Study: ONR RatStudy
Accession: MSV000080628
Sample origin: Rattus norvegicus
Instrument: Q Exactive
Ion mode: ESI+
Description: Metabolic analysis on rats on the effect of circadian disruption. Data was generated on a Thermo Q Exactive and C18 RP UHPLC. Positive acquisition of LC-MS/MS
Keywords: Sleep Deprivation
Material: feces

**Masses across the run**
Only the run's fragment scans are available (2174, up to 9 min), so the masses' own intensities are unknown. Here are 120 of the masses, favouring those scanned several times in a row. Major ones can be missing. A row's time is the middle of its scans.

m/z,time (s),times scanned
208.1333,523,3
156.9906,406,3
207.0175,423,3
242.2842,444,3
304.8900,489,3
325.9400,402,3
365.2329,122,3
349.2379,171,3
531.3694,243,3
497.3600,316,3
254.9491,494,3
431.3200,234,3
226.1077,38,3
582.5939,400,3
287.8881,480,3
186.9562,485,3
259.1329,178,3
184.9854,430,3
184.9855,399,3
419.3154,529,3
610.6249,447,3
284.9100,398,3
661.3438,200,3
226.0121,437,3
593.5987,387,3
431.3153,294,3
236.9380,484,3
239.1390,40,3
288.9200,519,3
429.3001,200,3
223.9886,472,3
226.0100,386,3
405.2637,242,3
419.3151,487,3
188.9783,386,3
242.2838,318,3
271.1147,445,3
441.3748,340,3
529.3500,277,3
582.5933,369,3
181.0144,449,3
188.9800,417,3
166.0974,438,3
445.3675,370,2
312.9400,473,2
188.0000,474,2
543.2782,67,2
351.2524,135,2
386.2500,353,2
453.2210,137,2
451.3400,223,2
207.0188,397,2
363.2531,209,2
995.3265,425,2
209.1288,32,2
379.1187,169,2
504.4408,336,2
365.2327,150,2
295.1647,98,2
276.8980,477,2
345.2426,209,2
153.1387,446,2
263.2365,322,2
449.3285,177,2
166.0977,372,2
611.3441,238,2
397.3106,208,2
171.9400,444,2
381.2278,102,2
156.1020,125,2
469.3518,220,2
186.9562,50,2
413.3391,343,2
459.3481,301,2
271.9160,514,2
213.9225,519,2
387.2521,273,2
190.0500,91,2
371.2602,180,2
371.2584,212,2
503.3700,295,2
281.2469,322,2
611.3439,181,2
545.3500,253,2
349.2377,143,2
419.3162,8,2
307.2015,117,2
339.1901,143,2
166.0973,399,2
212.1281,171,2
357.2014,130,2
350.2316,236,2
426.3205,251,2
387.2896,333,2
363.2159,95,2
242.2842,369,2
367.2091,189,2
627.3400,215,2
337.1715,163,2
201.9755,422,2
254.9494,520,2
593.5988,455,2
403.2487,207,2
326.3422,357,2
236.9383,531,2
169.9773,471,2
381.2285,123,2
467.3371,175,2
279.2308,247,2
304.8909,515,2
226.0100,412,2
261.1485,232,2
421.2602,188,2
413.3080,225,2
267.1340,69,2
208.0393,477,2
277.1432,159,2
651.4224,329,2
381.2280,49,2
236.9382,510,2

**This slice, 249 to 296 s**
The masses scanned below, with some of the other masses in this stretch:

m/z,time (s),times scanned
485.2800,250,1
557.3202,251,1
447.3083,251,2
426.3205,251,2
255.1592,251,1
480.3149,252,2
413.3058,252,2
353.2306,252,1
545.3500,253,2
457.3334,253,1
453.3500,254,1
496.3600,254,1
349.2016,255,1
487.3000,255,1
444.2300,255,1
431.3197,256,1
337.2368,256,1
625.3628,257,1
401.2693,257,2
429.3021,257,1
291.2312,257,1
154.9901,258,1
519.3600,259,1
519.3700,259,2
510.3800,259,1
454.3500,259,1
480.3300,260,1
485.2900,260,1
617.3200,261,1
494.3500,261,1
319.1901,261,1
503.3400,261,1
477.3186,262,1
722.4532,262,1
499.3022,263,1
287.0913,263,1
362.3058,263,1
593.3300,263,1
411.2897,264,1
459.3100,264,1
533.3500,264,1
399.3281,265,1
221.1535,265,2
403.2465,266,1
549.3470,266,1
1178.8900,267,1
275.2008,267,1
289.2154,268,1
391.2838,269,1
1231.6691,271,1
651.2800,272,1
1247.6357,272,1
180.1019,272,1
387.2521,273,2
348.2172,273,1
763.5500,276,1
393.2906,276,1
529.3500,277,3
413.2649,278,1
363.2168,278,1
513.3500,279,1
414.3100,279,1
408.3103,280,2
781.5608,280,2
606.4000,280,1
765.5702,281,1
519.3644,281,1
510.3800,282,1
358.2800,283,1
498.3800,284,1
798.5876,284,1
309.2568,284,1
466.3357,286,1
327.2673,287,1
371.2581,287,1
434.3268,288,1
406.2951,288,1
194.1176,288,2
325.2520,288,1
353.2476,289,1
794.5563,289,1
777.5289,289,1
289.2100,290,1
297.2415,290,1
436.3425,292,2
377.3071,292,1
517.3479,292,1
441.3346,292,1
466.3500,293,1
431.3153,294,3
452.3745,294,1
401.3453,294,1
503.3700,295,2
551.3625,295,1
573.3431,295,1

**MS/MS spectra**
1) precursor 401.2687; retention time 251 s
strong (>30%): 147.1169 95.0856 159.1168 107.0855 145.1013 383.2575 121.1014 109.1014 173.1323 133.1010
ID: Mass differences fit H2O to 383.2575. Peaks explained: 159.1168 C12H15+, 147.1169 C11H15+, 107.0855 C8H11+, 95.0856 C7H11+. Ion C25H37O4+, likely [M+H]+ of C25H36O4; structure open. (p = 0.77)

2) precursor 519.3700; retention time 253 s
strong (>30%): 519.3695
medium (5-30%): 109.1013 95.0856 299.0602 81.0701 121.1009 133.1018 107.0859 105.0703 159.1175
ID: Best ion formula, uncertain: C29H52NaO6+. A better scan would help confirm this. (p = 0.51)

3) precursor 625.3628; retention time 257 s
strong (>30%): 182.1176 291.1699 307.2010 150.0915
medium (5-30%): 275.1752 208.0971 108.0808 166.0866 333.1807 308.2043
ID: Best ion formula, uncertain: C34H49N4O7+. (p = 0.69)

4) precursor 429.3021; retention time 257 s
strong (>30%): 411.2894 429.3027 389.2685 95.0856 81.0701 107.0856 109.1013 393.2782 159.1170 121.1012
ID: Composition C27H41O4+; not identified further. A better scan would help confirm this. (p = 0.95)

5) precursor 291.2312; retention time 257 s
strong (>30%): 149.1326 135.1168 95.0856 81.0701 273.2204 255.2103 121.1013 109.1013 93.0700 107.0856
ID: Composition C19H31O2+; not identified further. (p = 1.00)

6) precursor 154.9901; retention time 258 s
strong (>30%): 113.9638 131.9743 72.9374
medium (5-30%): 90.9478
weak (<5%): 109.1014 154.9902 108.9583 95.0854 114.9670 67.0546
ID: Reads as inorganic or metal-containing ion. (p = 0.80)

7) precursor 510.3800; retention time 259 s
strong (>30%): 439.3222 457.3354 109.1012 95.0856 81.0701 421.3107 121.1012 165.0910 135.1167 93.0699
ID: Assigned product ions: 439.3222 C29H43O3+, 109.1012 C8H13+, 95.0856 C7H11+. Ion C29H52NO6+, likely [M+NH4]+ of C29H48O6; structure open. (p = 0.92)

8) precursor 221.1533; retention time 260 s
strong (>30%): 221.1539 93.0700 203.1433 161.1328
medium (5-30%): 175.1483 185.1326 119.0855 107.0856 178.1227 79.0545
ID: Composition C14H21O2+; not identified further. (p = 1.00)

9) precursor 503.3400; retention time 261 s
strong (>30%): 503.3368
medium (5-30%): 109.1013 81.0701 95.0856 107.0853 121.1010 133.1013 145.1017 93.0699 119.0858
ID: Composition C30H47O6+; not identified further. (p = 0.99)

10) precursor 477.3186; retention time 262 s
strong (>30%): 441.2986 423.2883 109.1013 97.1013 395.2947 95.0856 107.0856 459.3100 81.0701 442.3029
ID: Composition C28H45O6+; not identified further. (p = 0.99)

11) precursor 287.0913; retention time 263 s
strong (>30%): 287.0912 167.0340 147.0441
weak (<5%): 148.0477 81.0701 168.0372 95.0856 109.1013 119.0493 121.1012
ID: [M+H]+ of C16H14O5. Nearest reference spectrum Sakuranetin, COc1cc(O)c2c(c1)OC(c1ccc(O)cc1)CC2=O; the fit is partial, so an isomer is as likely.

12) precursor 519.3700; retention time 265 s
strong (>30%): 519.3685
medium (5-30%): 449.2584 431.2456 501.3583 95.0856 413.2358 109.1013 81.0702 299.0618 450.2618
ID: Mass differences fit H2O to 501.3583. Best ion formula, uncertain: C29H52NaO6+. A better scan would help confirm this. (p = 0.70)

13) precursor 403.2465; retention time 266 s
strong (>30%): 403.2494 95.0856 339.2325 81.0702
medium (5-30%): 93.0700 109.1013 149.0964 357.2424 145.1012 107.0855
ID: Ion C24H35O5+, likely [M+H]+ of C24H34O5; structure open. (p = 0.72)

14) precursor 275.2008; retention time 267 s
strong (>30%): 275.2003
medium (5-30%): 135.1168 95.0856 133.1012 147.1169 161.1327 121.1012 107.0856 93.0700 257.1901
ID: Composition C18H27O2+; not identified further. (p = 1.00)

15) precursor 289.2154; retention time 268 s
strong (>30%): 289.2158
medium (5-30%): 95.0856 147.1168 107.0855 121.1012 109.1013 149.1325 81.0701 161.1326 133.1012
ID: Fragments: 147.1168 C11H15+, 109.1013 C8H13+, 107.0855 C8H11+, 95.0856 C7H11+. Composition C19H29O2+; not identified further. (p = 1.00)

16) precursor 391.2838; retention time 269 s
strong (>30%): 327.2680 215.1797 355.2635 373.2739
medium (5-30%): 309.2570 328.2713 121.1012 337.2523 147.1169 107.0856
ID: [M+H]+, C24H38O4, CC(CCC(=O)O)C1CCC2C3CCC4CC(O)CCC4(C)C3CC(=O)C12C, 12-Ketolithocholic acid [level 2]

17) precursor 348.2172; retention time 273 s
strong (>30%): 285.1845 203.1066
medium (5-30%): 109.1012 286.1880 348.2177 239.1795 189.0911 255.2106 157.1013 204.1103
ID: Ion C20H30NO4+, likely [M+NH4]+ of C20H26O4; structure open. (p = 0.97). Likely class: Prenol lipids.
Chance of each structure for C20H26O4 [M+NH4]+: 0.36 CC(C(=O)O)c1ccc2c(c1)CCC1C(C)(C(=O)O)CCCC21C | 0.64 something else

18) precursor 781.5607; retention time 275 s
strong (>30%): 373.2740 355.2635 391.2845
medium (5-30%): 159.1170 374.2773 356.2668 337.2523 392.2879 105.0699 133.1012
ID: Assigned ions: 373.2740 C24H37O3+, 355.2635 C24H35O2+. Composition C48H77O8+; not identified further. (p = 0.98) Likely class: Steroids and steroid derivatives.

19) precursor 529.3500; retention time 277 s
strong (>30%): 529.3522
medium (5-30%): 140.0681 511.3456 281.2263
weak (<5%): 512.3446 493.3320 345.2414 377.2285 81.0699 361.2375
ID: Mass differences fit 2 H2O to 493.3320. Ion C30H50NaO6+, likely [M+Na]+ of C30H50O6; structure open. (p = 0.92)

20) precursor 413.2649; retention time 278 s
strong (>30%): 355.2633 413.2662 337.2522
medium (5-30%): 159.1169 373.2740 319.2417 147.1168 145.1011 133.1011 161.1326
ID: Composition C24H38NaO4+; not identified further. (p = 1.00) Likely class: Steroids and steroid derivatives.

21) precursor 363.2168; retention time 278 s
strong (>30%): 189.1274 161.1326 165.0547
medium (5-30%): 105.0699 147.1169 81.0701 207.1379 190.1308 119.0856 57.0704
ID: Assigned product ions: 189.1274 C13H17O+, 165.0547 C9H9O3+, 161.1326 C12H17+. Ion C21H31O5+, likely [M+H]+ of C21H30O5; structure open. (p = 0.81)

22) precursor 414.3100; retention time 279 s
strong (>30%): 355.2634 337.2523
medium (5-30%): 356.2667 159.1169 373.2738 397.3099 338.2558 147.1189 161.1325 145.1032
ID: Low-mass fragments fit 161.1325 C12H17+, 159.1169 C12H15+. No confident formula. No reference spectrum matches.

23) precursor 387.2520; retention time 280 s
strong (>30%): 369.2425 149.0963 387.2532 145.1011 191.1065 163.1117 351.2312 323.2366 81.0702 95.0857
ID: Assigned product ions: 369.2425 C24H33O3+, 191.1065 C12H15O2+, 149.0963 C10H13O+, 145.1011 C11H13+. Composition C24H35O4+; not identified further. (p = 1.00) Likely class: Steroids and steroid derivatives.

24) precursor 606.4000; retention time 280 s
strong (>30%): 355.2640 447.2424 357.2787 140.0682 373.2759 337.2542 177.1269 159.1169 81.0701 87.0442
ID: Low-mass fragments fit 159.1169 C12H15+, 87.0442 C4H7O2+, 81.0701 C6H9+. No confident formula. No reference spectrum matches.

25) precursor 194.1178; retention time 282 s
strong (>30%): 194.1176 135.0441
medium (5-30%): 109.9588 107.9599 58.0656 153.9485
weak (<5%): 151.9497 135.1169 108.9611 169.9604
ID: Mass differences fit C3H9N to 135.0441. Ion C11H16NO2+, likely [M+H]+ of C11H15NO2; structure open. (p = 0.90) Likely class: Benzene and substituted derivatives.

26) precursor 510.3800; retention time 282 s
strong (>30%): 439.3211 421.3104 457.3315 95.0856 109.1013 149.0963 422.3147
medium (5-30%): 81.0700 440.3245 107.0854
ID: Assigned ions: 439.3211 C29H43O3+, 421.3104 C29H41O2+. Ion C29H52NO6+, likely [M+NH4]+ of C29H48O6; structure open. (p = 0.92)

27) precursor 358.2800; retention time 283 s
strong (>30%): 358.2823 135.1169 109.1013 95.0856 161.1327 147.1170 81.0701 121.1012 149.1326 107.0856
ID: Low-mass fragments fit 147.1170 C11H15+, 135.1169 C10H15+, 109.1013 C8H13+, 95.0856 C7H11+, 81.0701 C6H9+. No confident formula. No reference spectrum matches.

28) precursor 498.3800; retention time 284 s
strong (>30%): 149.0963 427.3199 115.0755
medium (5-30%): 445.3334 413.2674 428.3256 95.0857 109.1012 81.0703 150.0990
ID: Tentatively Brassinolide, CC(C)C(C)C(O)C(O)C(C)C1CCC2C3COC(=O)C4CC(O)C(O)CC4(C)C3CCC12C or a related isomer (C28H48O6, [M+NH4]+). (p = 0.59).
Chance of each structure for C28H48O6 [M+NH4]+: 0.35 Brassinolide, CC(C)C(C)C(O)C(O)C(C)C1CCC2C3COC(=O)C4CC(O)C(O)CC4(C)C3CCC12C | 0.65 something else

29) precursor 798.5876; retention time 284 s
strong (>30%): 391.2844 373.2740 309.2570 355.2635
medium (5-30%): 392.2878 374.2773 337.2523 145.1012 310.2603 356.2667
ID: [2M+NH4]+ of C24H38O4; probably 12-Ketolithocholic acid, CC(CCC(=O)O)C1CCC2C3CCC4CC(O)CCC4(C)C3CC(=O)C12C or a near isomer. Another ion of the same compound would help confirm this. (p = 0.77)

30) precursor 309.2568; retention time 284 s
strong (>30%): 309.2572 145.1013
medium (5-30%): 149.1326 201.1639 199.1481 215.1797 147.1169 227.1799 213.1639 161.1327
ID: Best ion formula, uncertain: C23H33+. May be an in-source fragment. (p = 0.87)

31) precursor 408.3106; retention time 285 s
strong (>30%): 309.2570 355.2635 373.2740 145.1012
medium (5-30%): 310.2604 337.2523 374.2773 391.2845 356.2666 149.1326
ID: Appears at about the same time as scan 29, and together they fit one molecule, C24H38O4, as [2M+NH4]+ there and [M+NH4]+ here. Formula C24H38O4, ion [M+NH4]+. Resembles 12-Ketolithocholic acid (C12CCC3C(CC(=O)C4(C)C(C(C)CCC(=O)O)CCC34)C1(C)CCC(O)C2) but not peak for peak; possibly an isomer. Class: Steroids and steroid derivatives.

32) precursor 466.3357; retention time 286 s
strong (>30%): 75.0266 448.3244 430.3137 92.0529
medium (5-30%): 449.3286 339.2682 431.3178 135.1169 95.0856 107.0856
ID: Fragment formulas: 448.3244 C27H46NO2S+, 75.0266 C3H7S+. Ion C27H48NO3S+, likely [M+H]+ of C27H47NO3S; structure open. (p = 0.82).
Chance of each structure for C27H47NO3S [M+H]+: 0.16 CSCCNC(=O)CCC(C)C1CCC2C3CCC4CC(O)CCC4(C)C3CC(O)C12C | 0.11 CSCCNC(=O)CCC(C)C1CCC2C3C(O)CC4CC(O)CCC4(C)C3CCC12C | 0.03 CSCCNC(=O)CCC(C)C1CCC2C3CC(O)C4CC(O)CCC4(C)C3CCC12C (in silico) | 0.70 something else

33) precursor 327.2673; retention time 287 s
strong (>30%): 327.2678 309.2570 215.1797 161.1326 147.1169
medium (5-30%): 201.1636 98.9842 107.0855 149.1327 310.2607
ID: Composition C23H35O+; not identified further. (p = 1.00) Likely class: Steroids and steroid derivatives.

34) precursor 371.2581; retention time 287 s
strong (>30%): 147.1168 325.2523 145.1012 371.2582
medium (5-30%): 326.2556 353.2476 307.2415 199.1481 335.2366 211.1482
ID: Composition C24H35O3+; not identified further. (p = 1.00)

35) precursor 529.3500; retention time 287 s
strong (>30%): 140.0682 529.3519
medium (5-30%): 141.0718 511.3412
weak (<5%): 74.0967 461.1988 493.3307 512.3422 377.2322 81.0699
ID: Best ion formula, uncertain: C30H50NaO6+. A better scan would help confirm this. Some main peaks are unassigned, so the spectrum may be mixed.

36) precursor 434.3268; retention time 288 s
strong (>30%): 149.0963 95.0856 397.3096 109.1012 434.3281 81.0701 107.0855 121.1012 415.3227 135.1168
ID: Best ion formula, uncertain: C26H44NO4+. (p = 0.78)

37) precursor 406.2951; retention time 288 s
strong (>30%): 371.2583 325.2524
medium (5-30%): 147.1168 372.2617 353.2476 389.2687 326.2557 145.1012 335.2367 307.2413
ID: Ion C24H40NO4+, likely [M+NH4]+ of C24H36O4; structure open. (p = 0.98).
Chance of each structure for C24H36O4 [M+NH4]+: 0.45 3,12-Diketocholanic acid, CC(CCC(=O)O)C1CCC2C3CCC4CC(=O)CCC4(C)C3CC(=O)C12C | 0.07 3,7-Diketocholanic acid, CC(CCC(=O)O)C1CCC2C3C(=O)CC4CC(=O)CCC4(C)C3CCC12C | 0.48 something else

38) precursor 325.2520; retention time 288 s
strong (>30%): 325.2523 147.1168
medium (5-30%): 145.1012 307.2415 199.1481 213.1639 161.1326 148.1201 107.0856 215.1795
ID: Peaks explained: 307.2415 C23H31+, 147.1168 C11H15+, 145.1012 C11H13+. Composition C23H33O+; not identified further. (p = 0.99)

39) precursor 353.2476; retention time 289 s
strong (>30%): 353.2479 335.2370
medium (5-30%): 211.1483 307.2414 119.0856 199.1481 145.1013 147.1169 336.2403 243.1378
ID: Appears at about the same time as scan 37, and together they fit one molecule, C24H36O4, as [M+NH4]+ there and [M+H-2H2O]+ here. The ion is then C24H33O2+.

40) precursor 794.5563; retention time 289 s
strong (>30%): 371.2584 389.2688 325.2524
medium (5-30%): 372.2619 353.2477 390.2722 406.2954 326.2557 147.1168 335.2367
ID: Comes out with scan 37, and together they fit one molecule, C24H36O4, as [M+NH4]+ there and [2M+NH4]+ here. [2M+NH4]+ of C24H36O4; best candidate, uncertain: 3,12-Diketocholanic acid, CC(CCC(=O)O)C1CCC2C3CCC4CC(=O)CCC4(C)C3CC(=O)C12C. Another ion of the same compound would help confirm this. (p = 0.59)

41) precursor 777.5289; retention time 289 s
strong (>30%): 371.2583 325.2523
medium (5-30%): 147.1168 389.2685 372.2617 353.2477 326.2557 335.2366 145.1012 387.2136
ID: Comes out with scan 40, and together they fit one molecule, C24H36O4, as [2M+NH4]+ there and [2M+H]+ here. That would make the ion C48H73O8+.

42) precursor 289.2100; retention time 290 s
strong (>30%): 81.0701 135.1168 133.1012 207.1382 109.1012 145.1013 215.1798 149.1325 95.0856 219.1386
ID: Low-mass fragments fit 109.1012 C8H13+, 95.0856 C7H11+, 81.0701 C6H9+. Formula candidates: C14H29N2O4+ 0.09. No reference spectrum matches.

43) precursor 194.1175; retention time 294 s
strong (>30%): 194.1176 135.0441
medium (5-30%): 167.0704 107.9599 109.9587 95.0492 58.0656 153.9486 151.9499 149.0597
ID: Mass differences fit C2H7N to 149.0597, C3H9N to 135.0441. Ion C11H16NO2+, likely [M+H]+ of C11H15NO2; structure open.

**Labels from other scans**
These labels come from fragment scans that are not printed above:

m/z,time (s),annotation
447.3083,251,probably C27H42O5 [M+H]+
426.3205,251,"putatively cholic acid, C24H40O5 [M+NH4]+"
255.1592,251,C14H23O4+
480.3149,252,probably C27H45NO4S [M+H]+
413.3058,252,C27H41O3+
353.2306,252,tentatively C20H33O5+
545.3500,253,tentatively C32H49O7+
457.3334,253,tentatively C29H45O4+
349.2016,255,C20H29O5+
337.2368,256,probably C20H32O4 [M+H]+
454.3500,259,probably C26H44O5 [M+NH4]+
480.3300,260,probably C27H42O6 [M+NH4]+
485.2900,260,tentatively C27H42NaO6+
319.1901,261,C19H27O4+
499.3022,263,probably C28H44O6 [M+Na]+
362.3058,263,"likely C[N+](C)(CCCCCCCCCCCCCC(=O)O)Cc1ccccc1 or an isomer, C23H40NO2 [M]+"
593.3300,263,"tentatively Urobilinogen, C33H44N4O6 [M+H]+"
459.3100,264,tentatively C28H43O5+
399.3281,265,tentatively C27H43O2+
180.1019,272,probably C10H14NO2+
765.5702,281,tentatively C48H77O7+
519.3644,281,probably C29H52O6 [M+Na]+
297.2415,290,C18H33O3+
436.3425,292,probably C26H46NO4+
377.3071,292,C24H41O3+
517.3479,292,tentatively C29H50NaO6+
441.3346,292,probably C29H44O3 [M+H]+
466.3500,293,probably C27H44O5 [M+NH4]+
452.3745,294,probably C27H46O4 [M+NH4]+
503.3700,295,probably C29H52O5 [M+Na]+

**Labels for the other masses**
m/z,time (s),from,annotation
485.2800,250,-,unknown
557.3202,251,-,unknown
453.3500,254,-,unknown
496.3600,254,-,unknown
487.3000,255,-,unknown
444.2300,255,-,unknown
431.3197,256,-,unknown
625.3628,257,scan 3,tentatively C34H49N4O7+
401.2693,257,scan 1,probably C25H36O4 [M+H]+
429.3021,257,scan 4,probably C27H41O4+
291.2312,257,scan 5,C19H31O2+
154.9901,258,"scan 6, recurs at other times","probably an inorganic or metal-containing ion (perhaps background, or a peak's tail)"
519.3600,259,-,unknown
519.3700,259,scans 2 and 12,tentatively C29H52NaO6+
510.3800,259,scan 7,probably C29H48O6 [M+NH4]+
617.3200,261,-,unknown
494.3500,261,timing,probably [M+NH4]+ of the molecule that gives 499.3022 (C28H44O6)
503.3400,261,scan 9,C30H47O6+
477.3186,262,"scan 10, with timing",probably [M+H]+ of the molecule that gives 499.3022 (C28H44O6)
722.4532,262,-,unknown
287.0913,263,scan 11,"tentatively Sakuranetin or an isomer, C16H14O5 [M+H]+"
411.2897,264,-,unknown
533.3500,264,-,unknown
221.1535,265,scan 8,C14H21O2+
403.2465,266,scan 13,probably C24H34O5 [M+H]+
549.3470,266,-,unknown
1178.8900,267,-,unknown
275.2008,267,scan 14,C18H27O2+
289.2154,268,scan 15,C19H29O2+
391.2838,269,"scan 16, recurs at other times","putatively 12-Ketolithocholic acid, C24H38O4 [M+H]+ (perhaps background, or a peak's tail)"
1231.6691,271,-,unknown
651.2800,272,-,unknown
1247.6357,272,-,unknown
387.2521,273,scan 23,C24H35O4+
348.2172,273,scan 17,probably C20H26O4 [M+NH4]+
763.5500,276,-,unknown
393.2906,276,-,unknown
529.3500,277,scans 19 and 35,probably C30H50O6 [M+Na]+
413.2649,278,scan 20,C24H38NaO4+
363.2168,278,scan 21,probably C21H30O5 [M+H]+
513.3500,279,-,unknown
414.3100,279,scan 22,unknown
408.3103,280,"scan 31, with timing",probably [M+NH4]+ of the molecule that gives 798.5876 (likely 12-Ketolithocholic acid or an isomer)
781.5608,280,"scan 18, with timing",probably [2M+H]+ of the molecule that gives 798.5876 (likely 12-Ketolithocholic acid or an isomer)
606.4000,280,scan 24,unknown
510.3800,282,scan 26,probably C29H48O6 [M+NH4]+
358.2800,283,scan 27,unknown
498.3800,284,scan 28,"tentatively Brassinolide or an isomer, C28H48O6 [M+NH4]+"
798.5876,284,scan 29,"likely 12-Ketolithocholic acid or an isomer, C24H38O4 [2M+NH4]+"
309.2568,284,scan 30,tentatively C23H33+
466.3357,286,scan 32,probably C27H47NO3S [M+H]+
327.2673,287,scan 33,C23H35O+
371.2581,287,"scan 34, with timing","probably [M+H-H2O]+ of the molecule that gives 794.5563 (tentatively 3,12-Diketocholanic acid)"
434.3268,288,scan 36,tentatively C26H44NO4+
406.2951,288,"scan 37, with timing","probably [M+NH4]+ of the molecule that gives 794.5563 (tentatively 3,12-Diketocholanic acid)"
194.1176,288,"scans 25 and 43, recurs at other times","probably C11H15NO2 [M+H]+ (perhaps background, or a peak's tail)"
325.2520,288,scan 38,C23H33O+
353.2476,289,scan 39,C24H33O2+
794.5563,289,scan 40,"tentatively 3,12-Diketocholanic acid, C24H36O4 [2M+NH4]+"
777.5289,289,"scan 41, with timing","probably [2M+H]+ of the molecule that gives 794.5563 (tentatively 3,12-Diketocholanic acid)"
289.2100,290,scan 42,unknown
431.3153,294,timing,probably [M+H-H2O]+ of the molecule that gives 466.3500 (C27H44O5)
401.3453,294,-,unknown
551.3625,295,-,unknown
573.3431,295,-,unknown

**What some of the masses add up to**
- At 263 s, 3 masses probably come from one molecule, C28H44O6: 499.3022 [M+Na]+, 477.3186 [M+H]+ and 494.3500 [M+NH4]+.
- At 284 s, 3 masses probably come from one molecule, likely 12-Ketolithocholic acid or an isomer (C24H38O4): 798.5876 [2M+NH4]+, 408.3103 [M+NH4]+ and 781.5608 [2M+H]+.
- At 289 s, 4 masses probably come from one molecule, tentatively 3,12-Diketocholanic acid (C24H36O4): 794.5563 [2M+NH4]+, 406.2951 [M+NH4]+, 371.2581 [M+H-H2O]+ and 777.5289 [2M+H]+.
- At 293 s, 2 masses probably come from one molecule, C27H44O5: 466.3500 [M+NH4]+ and 431.3153 [M+H-H2O]+.